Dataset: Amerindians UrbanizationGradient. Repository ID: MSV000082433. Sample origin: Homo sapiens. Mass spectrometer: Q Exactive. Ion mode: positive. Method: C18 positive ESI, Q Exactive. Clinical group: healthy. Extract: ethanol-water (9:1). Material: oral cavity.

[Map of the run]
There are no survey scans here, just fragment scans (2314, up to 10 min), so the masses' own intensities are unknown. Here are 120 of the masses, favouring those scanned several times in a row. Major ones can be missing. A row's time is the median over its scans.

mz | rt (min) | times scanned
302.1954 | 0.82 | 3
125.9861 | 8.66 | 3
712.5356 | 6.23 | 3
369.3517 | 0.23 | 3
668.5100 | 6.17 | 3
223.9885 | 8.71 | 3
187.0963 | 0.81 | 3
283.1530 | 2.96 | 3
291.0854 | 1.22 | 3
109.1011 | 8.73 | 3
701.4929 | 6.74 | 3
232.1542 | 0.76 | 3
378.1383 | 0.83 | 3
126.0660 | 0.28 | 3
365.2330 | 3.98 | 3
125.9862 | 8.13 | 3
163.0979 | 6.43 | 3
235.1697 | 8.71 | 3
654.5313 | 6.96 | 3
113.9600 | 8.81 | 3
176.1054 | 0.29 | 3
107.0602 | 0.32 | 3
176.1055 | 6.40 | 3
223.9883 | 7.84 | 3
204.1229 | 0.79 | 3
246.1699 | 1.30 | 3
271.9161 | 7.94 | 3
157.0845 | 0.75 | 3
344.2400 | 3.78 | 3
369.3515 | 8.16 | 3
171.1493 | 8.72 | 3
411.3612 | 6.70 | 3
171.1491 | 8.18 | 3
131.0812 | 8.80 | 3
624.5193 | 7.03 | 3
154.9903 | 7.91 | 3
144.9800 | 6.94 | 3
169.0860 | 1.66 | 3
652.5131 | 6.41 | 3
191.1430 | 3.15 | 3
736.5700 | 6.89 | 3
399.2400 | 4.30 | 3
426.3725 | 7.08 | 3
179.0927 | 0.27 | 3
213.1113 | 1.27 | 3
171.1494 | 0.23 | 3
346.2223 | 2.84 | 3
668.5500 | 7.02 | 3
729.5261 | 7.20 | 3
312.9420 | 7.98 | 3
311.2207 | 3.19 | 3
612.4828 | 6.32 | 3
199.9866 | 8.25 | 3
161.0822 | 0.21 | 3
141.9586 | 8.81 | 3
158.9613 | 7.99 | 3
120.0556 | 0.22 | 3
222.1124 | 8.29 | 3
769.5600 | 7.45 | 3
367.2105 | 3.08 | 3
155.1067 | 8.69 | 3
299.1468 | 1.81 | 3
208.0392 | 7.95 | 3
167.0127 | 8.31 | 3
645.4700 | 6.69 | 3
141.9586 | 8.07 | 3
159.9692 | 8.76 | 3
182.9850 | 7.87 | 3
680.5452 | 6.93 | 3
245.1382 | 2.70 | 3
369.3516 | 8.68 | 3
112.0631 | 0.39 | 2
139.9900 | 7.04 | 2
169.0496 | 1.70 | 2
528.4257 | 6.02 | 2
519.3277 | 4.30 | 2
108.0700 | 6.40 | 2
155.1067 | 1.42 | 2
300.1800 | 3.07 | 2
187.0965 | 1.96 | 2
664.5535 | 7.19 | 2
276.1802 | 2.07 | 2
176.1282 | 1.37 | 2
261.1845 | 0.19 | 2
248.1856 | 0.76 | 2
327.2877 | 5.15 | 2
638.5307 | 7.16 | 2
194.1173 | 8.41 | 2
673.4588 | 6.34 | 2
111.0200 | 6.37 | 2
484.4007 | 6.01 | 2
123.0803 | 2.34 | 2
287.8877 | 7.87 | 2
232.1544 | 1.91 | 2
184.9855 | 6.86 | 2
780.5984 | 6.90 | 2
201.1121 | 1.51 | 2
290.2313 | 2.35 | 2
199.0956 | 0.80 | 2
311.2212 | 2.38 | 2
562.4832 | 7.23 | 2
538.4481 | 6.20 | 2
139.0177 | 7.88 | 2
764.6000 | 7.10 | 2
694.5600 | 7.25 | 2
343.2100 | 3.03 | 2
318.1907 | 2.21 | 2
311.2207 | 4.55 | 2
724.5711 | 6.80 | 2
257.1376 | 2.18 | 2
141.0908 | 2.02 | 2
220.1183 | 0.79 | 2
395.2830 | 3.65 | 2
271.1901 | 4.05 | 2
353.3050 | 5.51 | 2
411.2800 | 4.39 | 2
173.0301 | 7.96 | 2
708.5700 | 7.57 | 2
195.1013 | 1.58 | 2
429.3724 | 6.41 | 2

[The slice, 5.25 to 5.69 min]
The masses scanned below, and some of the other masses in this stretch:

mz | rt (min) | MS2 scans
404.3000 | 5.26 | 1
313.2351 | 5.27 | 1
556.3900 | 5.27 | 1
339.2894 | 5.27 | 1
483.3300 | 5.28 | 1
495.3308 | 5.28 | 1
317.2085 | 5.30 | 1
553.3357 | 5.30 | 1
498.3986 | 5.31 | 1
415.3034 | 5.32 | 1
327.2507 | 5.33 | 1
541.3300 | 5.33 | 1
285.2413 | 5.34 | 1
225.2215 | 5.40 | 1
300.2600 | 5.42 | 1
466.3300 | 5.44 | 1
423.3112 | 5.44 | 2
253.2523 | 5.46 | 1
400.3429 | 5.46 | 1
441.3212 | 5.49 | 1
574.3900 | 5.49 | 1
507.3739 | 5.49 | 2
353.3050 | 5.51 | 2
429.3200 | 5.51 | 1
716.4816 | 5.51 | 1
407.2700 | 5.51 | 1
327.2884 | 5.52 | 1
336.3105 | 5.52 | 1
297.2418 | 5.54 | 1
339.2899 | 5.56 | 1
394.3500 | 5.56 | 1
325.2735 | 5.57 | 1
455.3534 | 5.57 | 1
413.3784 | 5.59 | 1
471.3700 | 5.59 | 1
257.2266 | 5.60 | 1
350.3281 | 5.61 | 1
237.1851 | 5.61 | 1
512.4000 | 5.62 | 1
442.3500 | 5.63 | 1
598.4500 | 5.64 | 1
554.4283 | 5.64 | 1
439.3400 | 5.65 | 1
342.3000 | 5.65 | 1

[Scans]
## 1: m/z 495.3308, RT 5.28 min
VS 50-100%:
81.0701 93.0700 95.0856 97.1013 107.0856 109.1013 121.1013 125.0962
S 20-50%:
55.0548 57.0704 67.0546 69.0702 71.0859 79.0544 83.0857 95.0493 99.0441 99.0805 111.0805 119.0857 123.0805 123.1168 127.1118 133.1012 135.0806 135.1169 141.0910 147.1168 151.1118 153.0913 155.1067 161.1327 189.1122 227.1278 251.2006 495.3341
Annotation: Ion formula probably C28H47O7+. Estimated probability 0.84.
Assigned peaks: 495.3341 C28H47O7+ precursor; 251.2006 C16H27O2+; 227.1278 C12H19O4+; 189.1122 C9H17O4+; 161.1327 C12H17+; 155.1067 C9H15O2+; 147.1168 C11H15+; 141.0910 C8H13O2+; 135.1169 C10H15+; 127.1118 C8H15O+; 123.1168 C9H15+; 119.0857 C9H11+; 111.0805 C7H11O+; 109.1013 C8H13+; 107.0856 C8H11+; 99.0805 C6H11O+; 99.0441 C5H7O2+; 97.1013 C7H13+; 95.0856 C7H11+; 95.0493 C6H7O+; 93.0700 C7H9+; 83.0857 C6H11+; 81.0701 C6H9+; 79.0544 C6H7+; 71.0859 C5H11+; 69.0702 C5H9+; 67.0546 C5H7+; 57.0704 C4H9+; 55.0548 C4H7+

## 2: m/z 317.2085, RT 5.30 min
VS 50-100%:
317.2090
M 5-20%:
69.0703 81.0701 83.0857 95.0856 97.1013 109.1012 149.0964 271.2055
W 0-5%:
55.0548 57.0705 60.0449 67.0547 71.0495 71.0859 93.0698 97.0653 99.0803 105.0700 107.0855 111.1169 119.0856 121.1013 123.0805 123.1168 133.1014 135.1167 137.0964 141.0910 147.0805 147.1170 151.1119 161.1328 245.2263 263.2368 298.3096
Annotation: Ion formula C18H30NaO3+; adduct and structure open. Another ion of the same compound would help confirm this. Estimated probability 0.98.
Assigned peaks: 317.2090 C18H30NaO3+ precursor; 161.1328 C12H17+; 147.1170 C11H15+; 147.0805 C10H11O+; 141.0910 C8H13O2+; 137.0964 C9H13O+; 135.1167 C10H15+; 123.1168 C9H15+; 119.0856 C9H11+; 111.1169 C8H15+; 109.1012 C8H13+; 107.0855 C8H11+; 105.0700 C8H9+; 99.0803 C6H11O+; 97.1013 C7H13+; 97.0653 C6H9O+; 95.0856 C7H11+; 93.0698 C7H9+; 83.0857 C6H11+; 81.0701 C6H9+; 71.0859 C5H11+; 71.0495 C4H7O+; 69.0703 C5H9+; 67.0547 C5H7+; 57.0705 C4H9+; 55.0548 C4H7+

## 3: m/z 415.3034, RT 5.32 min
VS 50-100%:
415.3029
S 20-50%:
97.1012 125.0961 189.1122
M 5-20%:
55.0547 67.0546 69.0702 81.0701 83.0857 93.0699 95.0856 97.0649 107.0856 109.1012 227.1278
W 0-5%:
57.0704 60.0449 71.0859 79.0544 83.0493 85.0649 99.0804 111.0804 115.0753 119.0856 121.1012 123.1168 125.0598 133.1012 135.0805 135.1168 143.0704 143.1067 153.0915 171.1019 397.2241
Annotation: Ion formula probably C23H43O6+. Another ion of the same compound would help confirm this. Estimated probability 0.62.
Assigned peaks: 415.3029 C23H43O6+ precursor; 227.1278 C12H19O4+; 189.1122 C9H17O4+; 171.1019 C9H15O3+; 143.1067 C8H15O2+; 143.0704 C7H11O3+; 135.1168 C10H15+; 125.0598 C7H9O2+; 123.1168 C9H15+; 119.0856 C9H11+; 115.0753 C6H11O2+; 111.0804 C7H11O+; 109.1012 C8H13+; 107.0856 C8H11+; 99.0804 C6H11O+; 97.1012 C7H13+; 97.0649 C6H9O+; 95.0856 C7H11+; 93.0699 C7H9+; 85.0649 C5H9O+; 83.0857 C6H11+; 83.0493 C5H7O+; 81.0701 C6H9+; 79.0544 C6H7+; 71.0859 C5H11+; 69.0702 C5H9+; 67.0546 C5H7+; 57.0704 C4H9+; 55.0547 C4H7+

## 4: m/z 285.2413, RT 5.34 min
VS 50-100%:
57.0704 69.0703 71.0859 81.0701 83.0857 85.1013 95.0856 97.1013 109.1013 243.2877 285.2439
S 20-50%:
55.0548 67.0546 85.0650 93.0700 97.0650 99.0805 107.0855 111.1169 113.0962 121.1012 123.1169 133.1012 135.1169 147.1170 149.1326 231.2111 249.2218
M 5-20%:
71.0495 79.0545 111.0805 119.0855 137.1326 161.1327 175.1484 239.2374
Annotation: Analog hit: FA 18:1 | [M+H]+ | delta +1.9793 | +O -CH2. Formula C17H32O3, [M+H]+. The scaffold is a hypothesis.
Assigned peaks: 285.2439 C17H33O3+ precursor; 249.2218 C17H29O+; 149.1326 C11H17+; 137.1326 C10H17+; 135.1169 C10H15+; 123.1169 C9H15+; 119.0855 C9H11+; 113.0962 C7H13O+; 111.1169 C8H15+; 111.0805 C7H11O+; 109.1013 C8H13+; 107.0855 C8H11+; 99.0805 C6H11O+; 97.1013 C7H13+; 97.0650 C6H9O+; 95.0856 C7H11+; 93.0700 C7H9+; 85.1013 C6H13+; 85.0650 C5H9O+; 83.0857 C6H11+; 81.0701 C6H9+; 79.0545 C6H7+; 71.0859 C5H11+; 71.0495 C4H7O+; 69.0703 C5H9+; 67.0546 C5H7+; 57.0704 C4H9+; 55.0548 C4H7+

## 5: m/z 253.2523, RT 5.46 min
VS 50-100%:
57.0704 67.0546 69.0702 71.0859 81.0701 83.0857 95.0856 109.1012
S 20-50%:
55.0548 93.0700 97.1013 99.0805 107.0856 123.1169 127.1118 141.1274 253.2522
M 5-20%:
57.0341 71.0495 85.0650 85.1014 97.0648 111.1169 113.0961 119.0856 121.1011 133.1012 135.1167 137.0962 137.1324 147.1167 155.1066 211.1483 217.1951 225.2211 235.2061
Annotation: Level 3: related to FA 18:1, with -CH2O (-30.0106 Da). That gives C17H32O ([M+H]+). Treat the relationship as a lead only.
Assigned peaks: 253.2522 C17H33O+ precursor; 137.1324 C10H17+; 135.1167 C10H15+; 127.1118 C8H15O+; 123.1169 C9H15+; 113.0961 C7H13O+; 111.1169 C8H15+; 109.1012 C8H13+; 107.0856 C8H11+; 99.0805 C6H11O+; 97.1013 C7H13+; 97.0648 C6H9O+; 95.0856 C7H11+; 93.0700 C7H9+; 85.1014 C6H13+; 85.0650 C5H9O+; 83.0857 C6H11+; 81.0701 C6H9+; 71.0859 C5H11+; 71.0495 C4H7O+; 69.0702 C5H9+; 67.0546 C5H7+; 57.0704 C4H9+; 57.0341 C3H5O+; 55.0548 C4H7+

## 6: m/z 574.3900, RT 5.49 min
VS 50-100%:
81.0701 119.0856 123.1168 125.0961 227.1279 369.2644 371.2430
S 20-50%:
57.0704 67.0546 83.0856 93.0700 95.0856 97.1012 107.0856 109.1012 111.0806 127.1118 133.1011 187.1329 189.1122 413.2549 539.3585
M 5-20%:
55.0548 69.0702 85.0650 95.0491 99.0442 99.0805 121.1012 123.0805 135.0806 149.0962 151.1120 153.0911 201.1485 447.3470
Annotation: Fragments with one fitting formula: 123.1168 C9H15+, 119.0856 C9H11+, 111.0806 C7H11O+, 109.1012 C8H13+, 107.0856 C8H11+, 99.0805 C6H11O+, 99.0442 C5H7O2+, 97.1012 C7H13+, 95.0856 C7H11+, 93.0700 C7H9+, 85.0650 C5H9O+, 83.0856 C6H11+, 81.0701 C6H9+, 69.0702 C5H9+, 67.0546 C5H7+, 57.0704 C4H9+, 55.0548 C4H7+. Candidate ion formulas, none certain: C37H52NO4+, score 0.34.

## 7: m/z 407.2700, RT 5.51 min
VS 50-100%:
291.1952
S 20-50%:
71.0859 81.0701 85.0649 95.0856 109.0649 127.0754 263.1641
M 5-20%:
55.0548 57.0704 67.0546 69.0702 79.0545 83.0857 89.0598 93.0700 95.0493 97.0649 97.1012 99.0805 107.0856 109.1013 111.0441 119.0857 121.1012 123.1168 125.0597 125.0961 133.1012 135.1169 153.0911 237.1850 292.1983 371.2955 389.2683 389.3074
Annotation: Fragments with one fitting formula: 135.1169 C10H15+, 123.1168 C9H15+, 119.0857 C9H11+, 109.1013 C8H13+, 109.0649 C7H9O+, 107.0856 C8H11+, 99.0805 C6H11O+, 97.1012 C7H13+, 97.0649 C6H9O+, 95.0856 C7H11+, 95.0493 C6H7O+, 93.0700 C7H9+, 89.0598 C4H9O2+, 85.0649 C5H9O+, 83.0857 C6H11+, 81.0701 C6H9+, 79.0545 C6H7+, 71.0859 C5H11+, 69.0702 C5H9+, 67.0546 C5H7+, 57.0704 C4H9+, 55.0548 C4H7+. Candidate ion formulas, none certain: C24H40O3P+, score 0.16.

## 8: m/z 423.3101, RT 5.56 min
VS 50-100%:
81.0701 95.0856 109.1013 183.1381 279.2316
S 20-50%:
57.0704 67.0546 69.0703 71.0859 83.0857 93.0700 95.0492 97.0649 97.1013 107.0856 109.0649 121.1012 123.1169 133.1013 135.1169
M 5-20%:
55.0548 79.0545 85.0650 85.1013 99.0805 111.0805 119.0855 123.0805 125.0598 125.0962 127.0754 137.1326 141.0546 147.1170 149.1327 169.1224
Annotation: C25H43O5+; most likely C25H42O5 as [M+H]+. No structure assigned. Estimated probability 0.76.
Assigned peaks: 279.2316 C18H31O2+; 183.1381 C11H19O2+; 169.1224 C10H17O2+; 149.1327 C11H17+; 147.1170 C11H15+; 141.0546 C7H9O3+; 137.1326 C10H17+; 135.1169 C10H15+; 127.0754 C7H11O2+; 125.0598 C7H9O2+; 123.1169 C9H15+; 119.0855 C9H11+; 111.0805 C7H11O+; 109.1013 C8H13+; 109.0649 C7H9O+; 107.0856 C8H11+; 99.0805 C6H11O+; 97.1013 C7H13+; 97.0649 C6H9O+; 95.0856 C7H11+; 95.0492 C6H7O+; 93.0700 C7H9+; 85.1013 C6H13+; 85.0650 C5H9O+; 83.0857 C6H11+; 81.0701 C6H9+; 79.0545 C6H7+; 71.0859 C5H11+; 69.0703 C5H9+; 67.0546 C5H7+; 57.0704 C4H9+; 55.0548 C4H7+

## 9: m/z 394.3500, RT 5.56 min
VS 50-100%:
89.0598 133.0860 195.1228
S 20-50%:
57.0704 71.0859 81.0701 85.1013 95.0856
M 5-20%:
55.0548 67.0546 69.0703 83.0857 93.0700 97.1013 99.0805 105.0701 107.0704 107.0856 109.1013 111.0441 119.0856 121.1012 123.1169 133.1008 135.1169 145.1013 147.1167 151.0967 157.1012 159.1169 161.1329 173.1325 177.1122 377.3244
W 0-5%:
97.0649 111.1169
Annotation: C21H48NO5+; most likely C21H44O5 as [M+NH4]+. No structure assigned. Estimated probability 0.92. Class: Organooxygen compounds.
Assigned peaks: 377.3244 C21H45O5+; 195.1228 C8H19O5+; 173.1325 C13H17+; 161.1329 C12H17+; 159.1169 C12H15+; 147.1167 C11H15+; 145.1013 C11H13+; 135.1169 C10H15+; 123.1169 C9H15+; 119.0856 C9H11+; 111.1169 C8H15+; 111.0441 C6H7O2+; 109.1013 C8H13+; 107.0856 C8H11+; 107.0704 C4H11O3+; 105.0701 C8H9+; 99.0805 C6H11O+; 97.1013 C7H13+; 97.0649 C6H9O+; 95.0856 C7H11+; 93.0700 C7H9+; 85.1013 C6H13+; 83.0857 C6H11+; 81.0701 C6H9+; 71.0859 C5H11+; 69.0703 C5H9+; 67.0546 C5H7+; 57.0704 C4H9+; 55.0548 C4H7+

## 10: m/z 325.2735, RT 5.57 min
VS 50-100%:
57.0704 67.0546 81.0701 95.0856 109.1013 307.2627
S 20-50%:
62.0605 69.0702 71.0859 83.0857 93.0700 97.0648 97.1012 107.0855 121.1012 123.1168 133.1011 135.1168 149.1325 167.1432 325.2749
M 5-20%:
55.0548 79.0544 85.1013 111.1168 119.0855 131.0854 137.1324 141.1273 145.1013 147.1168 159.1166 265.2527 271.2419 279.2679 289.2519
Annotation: Ion formula C20H37O3+; adduct and structure open. Estimated probability 1.00.
Assigned peaks: 325.2749 C20H37O3+ precursor; 307.2627 C20H35O2+; 289.2519 C20H33O+; 279.2679 C19H35O+; 271.2419 C20H31+; 265.2527 C18H33O+; 167.1432 C11H19O+; 159.1166 C12H15+; 149.1325 C11H17+; 147.1168 C11H15+; 145.1013 C11H13+; 141.1273 C9H17O+; 137.1324 C10H17+; 135.1168 C10H15+; 131.0854 C10H11+; 123.1168 C9H15+; 119.0855 C9H11+; 111.1168 C8H15+; 109.1013 C8H13+; 107.0855 C8H11+; 97.1012 C7H13+; 97.0648 C6H9O+; 95.0856 C7H11+; 93.0700 C7H9+; 85.1013 C6H13+; 83.0857 C6H11+; 81.0701 C6H9+; 79.0544 C6H7+; 71.0859 C5H11+; 69.0702 C5H9+; 67.0546 C5H7+; 57.0704 C4H9+; 55.0548 C4H7+

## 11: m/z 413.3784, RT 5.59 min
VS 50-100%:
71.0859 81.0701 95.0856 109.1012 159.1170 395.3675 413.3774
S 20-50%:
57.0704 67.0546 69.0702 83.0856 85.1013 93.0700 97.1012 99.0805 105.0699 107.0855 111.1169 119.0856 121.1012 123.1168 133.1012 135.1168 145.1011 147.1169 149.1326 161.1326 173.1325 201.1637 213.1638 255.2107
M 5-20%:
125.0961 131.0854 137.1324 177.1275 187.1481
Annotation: Ion formula C29H49O+; adduct and structure open. Estimated probability 1.00. Class: Steroids and steroid derivatives.
Assigned peaks: 413.3774 C29H49O+ precursor; 395.3675 C29H47+; 255.2107 C19H27+; 213.1638 C16H21+; 201.1637 C15H21+; 187.1481 C14H19+; 177.1275 C12H17O+; 173.1325 C13H17+; 161.1326 C12H17+; 159.1170 C12H15+; 149.1326 C11H17+; 147.1169 C11H15+; 145.1011 C11H13+; 137.1324 C10H17+; 135.1168 C10H15+; 131.0854 C10H11+; 123.1168 C9H15+; 119.0856 C9H11+; 111.1169 C8H15+; 109.1012 C8H13+; 107.0855 C8H11+; 105.0699 C8H9+; 99.0805 C6H11O+; 97.1012 C7H13+; 95.0856 C7H11+; 93.0700 C7H9+; 85.1013 C6H13+; 83.0856 C6H11+; 81.0701 C6H9+; 71.0859 C5H11+; 69.0702 C5H9+; 67.0546 C5H7+; 57.0704 C4H9+

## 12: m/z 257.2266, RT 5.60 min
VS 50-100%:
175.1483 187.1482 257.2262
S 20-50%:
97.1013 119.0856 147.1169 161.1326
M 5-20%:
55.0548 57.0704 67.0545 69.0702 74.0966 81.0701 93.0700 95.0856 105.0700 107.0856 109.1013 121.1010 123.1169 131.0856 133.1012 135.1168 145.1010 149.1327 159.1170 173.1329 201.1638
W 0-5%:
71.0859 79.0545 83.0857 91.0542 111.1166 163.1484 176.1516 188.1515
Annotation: Ion formula C19H29+; adduct and structure open. Estimated probability 1.00.
Assigned peaks: 257.2262 C19H29+ precursor; 201.1638 C15H21+; 187.1482 C14H19+; 175.1483 C13H19+; 173.1329 C13H17+; 161.1326 C12H17+; 159.1170 C12H15+; 149.1327 C11H17+; 147.1169 C11H15+; 145.1010 C11H13+; 135.1168 C10H15+; 131.0856 C10H11+; 123.1169 C9H15+; 119.0856 C9H11+; 109.1013 C8H13+; 107.0856 C8H11+; 105.0700 C8H9+; 97.1013 C7H13+; 95.0856 C7H11+; 93.0700 C7H9+; 83.0857 C6H11+; 81.0701 C6H9+; 71.0859 C5H11+; 69.0702 C5H9+; 67.0545 C5H7+; 57.0704 C4H9+; 55.0548 C4H7+

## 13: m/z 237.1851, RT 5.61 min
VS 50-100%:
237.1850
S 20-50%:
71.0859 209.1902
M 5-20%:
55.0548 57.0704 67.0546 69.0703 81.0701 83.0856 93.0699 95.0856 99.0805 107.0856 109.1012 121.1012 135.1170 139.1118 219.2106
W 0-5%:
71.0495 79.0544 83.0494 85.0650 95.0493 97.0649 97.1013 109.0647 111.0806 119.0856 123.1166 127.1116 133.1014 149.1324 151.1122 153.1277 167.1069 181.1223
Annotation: Ion formula C15H25O2+; adduct and structure open. Estimated probability 0.99.
Assigned peaks: 237.1850 C15H25O2+ precursor; 209.1902 C14H25O+; 181.1223 C11H17O2+; 167.1069 C10H15O2+; 153.1277 C10H17O+; 149.1324 C11H17+; 139.1118 C9H15O+; 135.1170 C10H15+; 127.1116 C8H15O+; 123.1166 C9H15+; 119.0856 C9H11+; 111.0806 C7H11O+; 109.1012 C8H13+; 109.0647 C7H9O+; 107.0856 C8H11+; 99.0805 C6H11O+; 97.1013 C7H13+; 97.0649 C6H9O+; 95.0856 C7H11+; 95.0493 C6H7O+; 93.0699 C7H9+; 85.0650 C5H9O+; 83.0856 C6H11+; 83.0494 C5H7O+; 81.0701 C6H9+; 79.0544 C6H7+; 71.0859 C5H11+; 71.0495 C4H7O+; 69.0703 C5H9+; 67.0546 C5H7+; 57.0704 C4H9+; 55.0548 C4H7+

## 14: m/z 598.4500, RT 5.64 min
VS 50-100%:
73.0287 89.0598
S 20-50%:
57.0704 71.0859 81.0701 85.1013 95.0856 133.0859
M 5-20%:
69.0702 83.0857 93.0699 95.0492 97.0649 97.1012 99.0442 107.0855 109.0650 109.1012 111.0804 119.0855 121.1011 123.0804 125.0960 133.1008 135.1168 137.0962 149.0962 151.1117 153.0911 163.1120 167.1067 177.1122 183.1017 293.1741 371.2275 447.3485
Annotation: C30H64NO10+; most likely C30H60O10 as [M+NH4]+. No structure assigned. Estimated probability 0.97.
Assigned peaks: 371.2275 C16H35O9+; 293.1741 C17H25O4+; 183.1017 C10H15O3+; 177.1122 C8H17O4+; 167.1067 C10H15O2+; 163.1120 C11H15O+; 137.0962 C9H13O+; 135.1168 C10H15+; 119.0855 C9H11+; 111.0804 C7H11O+; 109.1012 C8H13+; 109.0650 C7H9O+; 107.0855 C8H11+; 99.0442 C5H7O2+; 97.1012 C7H13+; 97.0649 C6H9O+; 95.0856 C7H11+; 95.0492 C6H7O+; 93.0699 C7H9+; 89.0598 C4H9O2+; 85.1013 C6H13+; 83.0857 C6H11+; 81.0701 C6H9+; 73.0287 C3H5O2+; 71.0859 C5H11+; 69.0702 C5H9+; 57.0704 C4H9+
Candidates for C30H60O10 [M+NH4]+, with the chance of each: CCCCCCCCCCCCCC(=O)OCCOCCOCCOCCOCCOCCOCCOCCO: 0.47; other: 0.53

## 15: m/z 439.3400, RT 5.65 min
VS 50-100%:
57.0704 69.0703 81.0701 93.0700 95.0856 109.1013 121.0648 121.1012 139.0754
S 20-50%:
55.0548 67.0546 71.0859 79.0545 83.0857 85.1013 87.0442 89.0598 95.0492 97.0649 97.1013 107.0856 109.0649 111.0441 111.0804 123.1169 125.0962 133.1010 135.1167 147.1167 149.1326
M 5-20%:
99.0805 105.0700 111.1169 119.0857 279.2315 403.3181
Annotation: Precursor ion composition C26H47O5+; no structure assigned.
Assigned peaks: 279.2315 C18H31O2+; 149.1326 C11H17+; 147.1167 C11H15+; 139.0754 C8H11O2+; 135.1167 C10H15+; 123.1169 C9H15+; 121.0648 C8H9O+; 119.0857 C9H11+; 111.1169 C8H15+; 111.0804 C7H11O+; 111.0441 C6H7O2+; 109.1013 C8H13+; 109.0649 C7H9O+; 107.0856 C8H11+; 105.0700 C8H9+; 99.0805 C6H11O+; 97.1013 C7H13+; 97.0649 C6H9O+; 95.0856 C7H11+; 95.0492 C6H7O+; 93.0700 C7H9+; 87.0442 C4H7O2+; 85.1013 C6H13+; 83.0857 C6H11+; 81.0701 C6H9+; 79.0545 C6H7+; 71.0859 C5H11+; 69.0703 C5H9+; 67.0546 C5H7+; 57.0704 C4H9+; 55.0548 C4H7+

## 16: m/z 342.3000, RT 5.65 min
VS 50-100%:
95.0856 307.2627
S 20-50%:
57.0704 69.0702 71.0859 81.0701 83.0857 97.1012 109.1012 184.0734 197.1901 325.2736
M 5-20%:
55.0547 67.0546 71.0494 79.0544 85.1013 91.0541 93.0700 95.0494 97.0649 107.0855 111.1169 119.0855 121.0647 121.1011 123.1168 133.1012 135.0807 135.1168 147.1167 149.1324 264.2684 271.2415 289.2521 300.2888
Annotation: Ion formula C20H40NO3+; adduct and structure open. Estimated probability 1.00.
Assigned peaks: 325.2736 C20H37O3+; 307.2627 C20H35O2+; 300.2888 C18H38NO2+; 289.2521 C20H33O+; 271.2415 C20H31+; 264.2684 C18H34N+; 197.1901 C13H25O+; 149.1324 C11H17+; 147.1167 C11H15+; 135.1168 C10H15+; 123.1168 C9H15+; 121.0647 C8H9O+; 119.0855 C9H11+; 111.1169 C8H15+; 109.1012 C8H13+; 107.0855 C8H11+; 97.1012 C7H13+; 97.0649 C6H9O+; 95.0856 C7H11+; 95.0494 C6H7O+; 93.0700 C7H9+; 91.0541 C7H7+; 85.1013 C6H13+; 83.0857 C6H11+; 81.0701 C6H9+; 79.0544 C6H7+; 71.0859 C5H11+; 71.0494 C4H7O+; 69.0702 C5H9+; 67.0546 C5H7+; 57.0704 C4H9+; 55.0547 C4H7+

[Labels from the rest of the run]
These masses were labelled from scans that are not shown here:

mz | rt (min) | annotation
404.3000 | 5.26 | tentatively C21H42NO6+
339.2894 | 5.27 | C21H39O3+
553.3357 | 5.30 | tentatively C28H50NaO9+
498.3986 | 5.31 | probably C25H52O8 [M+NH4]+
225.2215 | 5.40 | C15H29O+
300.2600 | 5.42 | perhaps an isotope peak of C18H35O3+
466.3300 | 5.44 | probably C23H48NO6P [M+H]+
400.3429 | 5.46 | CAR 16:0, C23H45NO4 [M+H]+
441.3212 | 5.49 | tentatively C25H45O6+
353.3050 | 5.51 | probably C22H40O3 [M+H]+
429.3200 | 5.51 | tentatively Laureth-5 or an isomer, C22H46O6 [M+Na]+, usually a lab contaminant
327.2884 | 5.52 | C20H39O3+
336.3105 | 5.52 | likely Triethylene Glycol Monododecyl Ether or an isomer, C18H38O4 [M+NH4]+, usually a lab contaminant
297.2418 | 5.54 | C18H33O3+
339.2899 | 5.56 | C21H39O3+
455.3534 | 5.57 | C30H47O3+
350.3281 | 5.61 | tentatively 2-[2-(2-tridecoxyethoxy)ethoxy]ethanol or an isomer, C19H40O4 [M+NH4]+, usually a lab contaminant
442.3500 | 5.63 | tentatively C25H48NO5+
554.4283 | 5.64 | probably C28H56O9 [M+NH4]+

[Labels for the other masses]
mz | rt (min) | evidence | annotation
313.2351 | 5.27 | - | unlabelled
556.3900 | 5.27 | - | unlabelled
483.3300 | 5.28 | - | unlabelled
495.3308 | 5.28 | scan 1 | tentatively C28H47O7+
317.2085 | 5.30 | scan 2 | probably C18H30NaO3+
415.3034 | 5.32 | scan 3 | tentatively C23H43O6+
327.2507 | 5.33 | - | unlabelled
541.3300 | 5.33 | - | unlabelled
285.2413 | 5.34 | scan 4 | probably C17H32O3 [M+H]+
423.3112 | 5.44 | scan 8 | probably C25H42O5 [M+H]+
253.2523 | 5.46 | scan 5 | probably C17H32O [M+H]+
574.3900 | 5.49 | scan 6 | unlabelled
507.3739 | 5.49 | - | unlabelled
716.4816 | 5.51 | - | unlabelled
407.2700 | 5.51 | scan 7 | unlabelled
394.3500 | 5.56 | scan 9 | probably C21H44O5 [M+NH4]+
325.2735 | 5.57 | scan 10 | C20H37O3+
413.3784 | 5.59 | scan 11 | C29H49O+
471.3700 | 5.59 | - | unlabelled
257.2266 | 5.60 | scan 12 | C19H29+
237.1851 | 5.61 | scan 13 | C15H25O2+
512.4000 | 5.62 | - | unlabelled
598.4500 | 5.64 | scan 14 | probably C30H60O10 [M+NH4]+
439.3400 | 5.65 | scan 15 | C26H47O5+
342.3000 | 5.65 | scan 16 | C20H40NO3+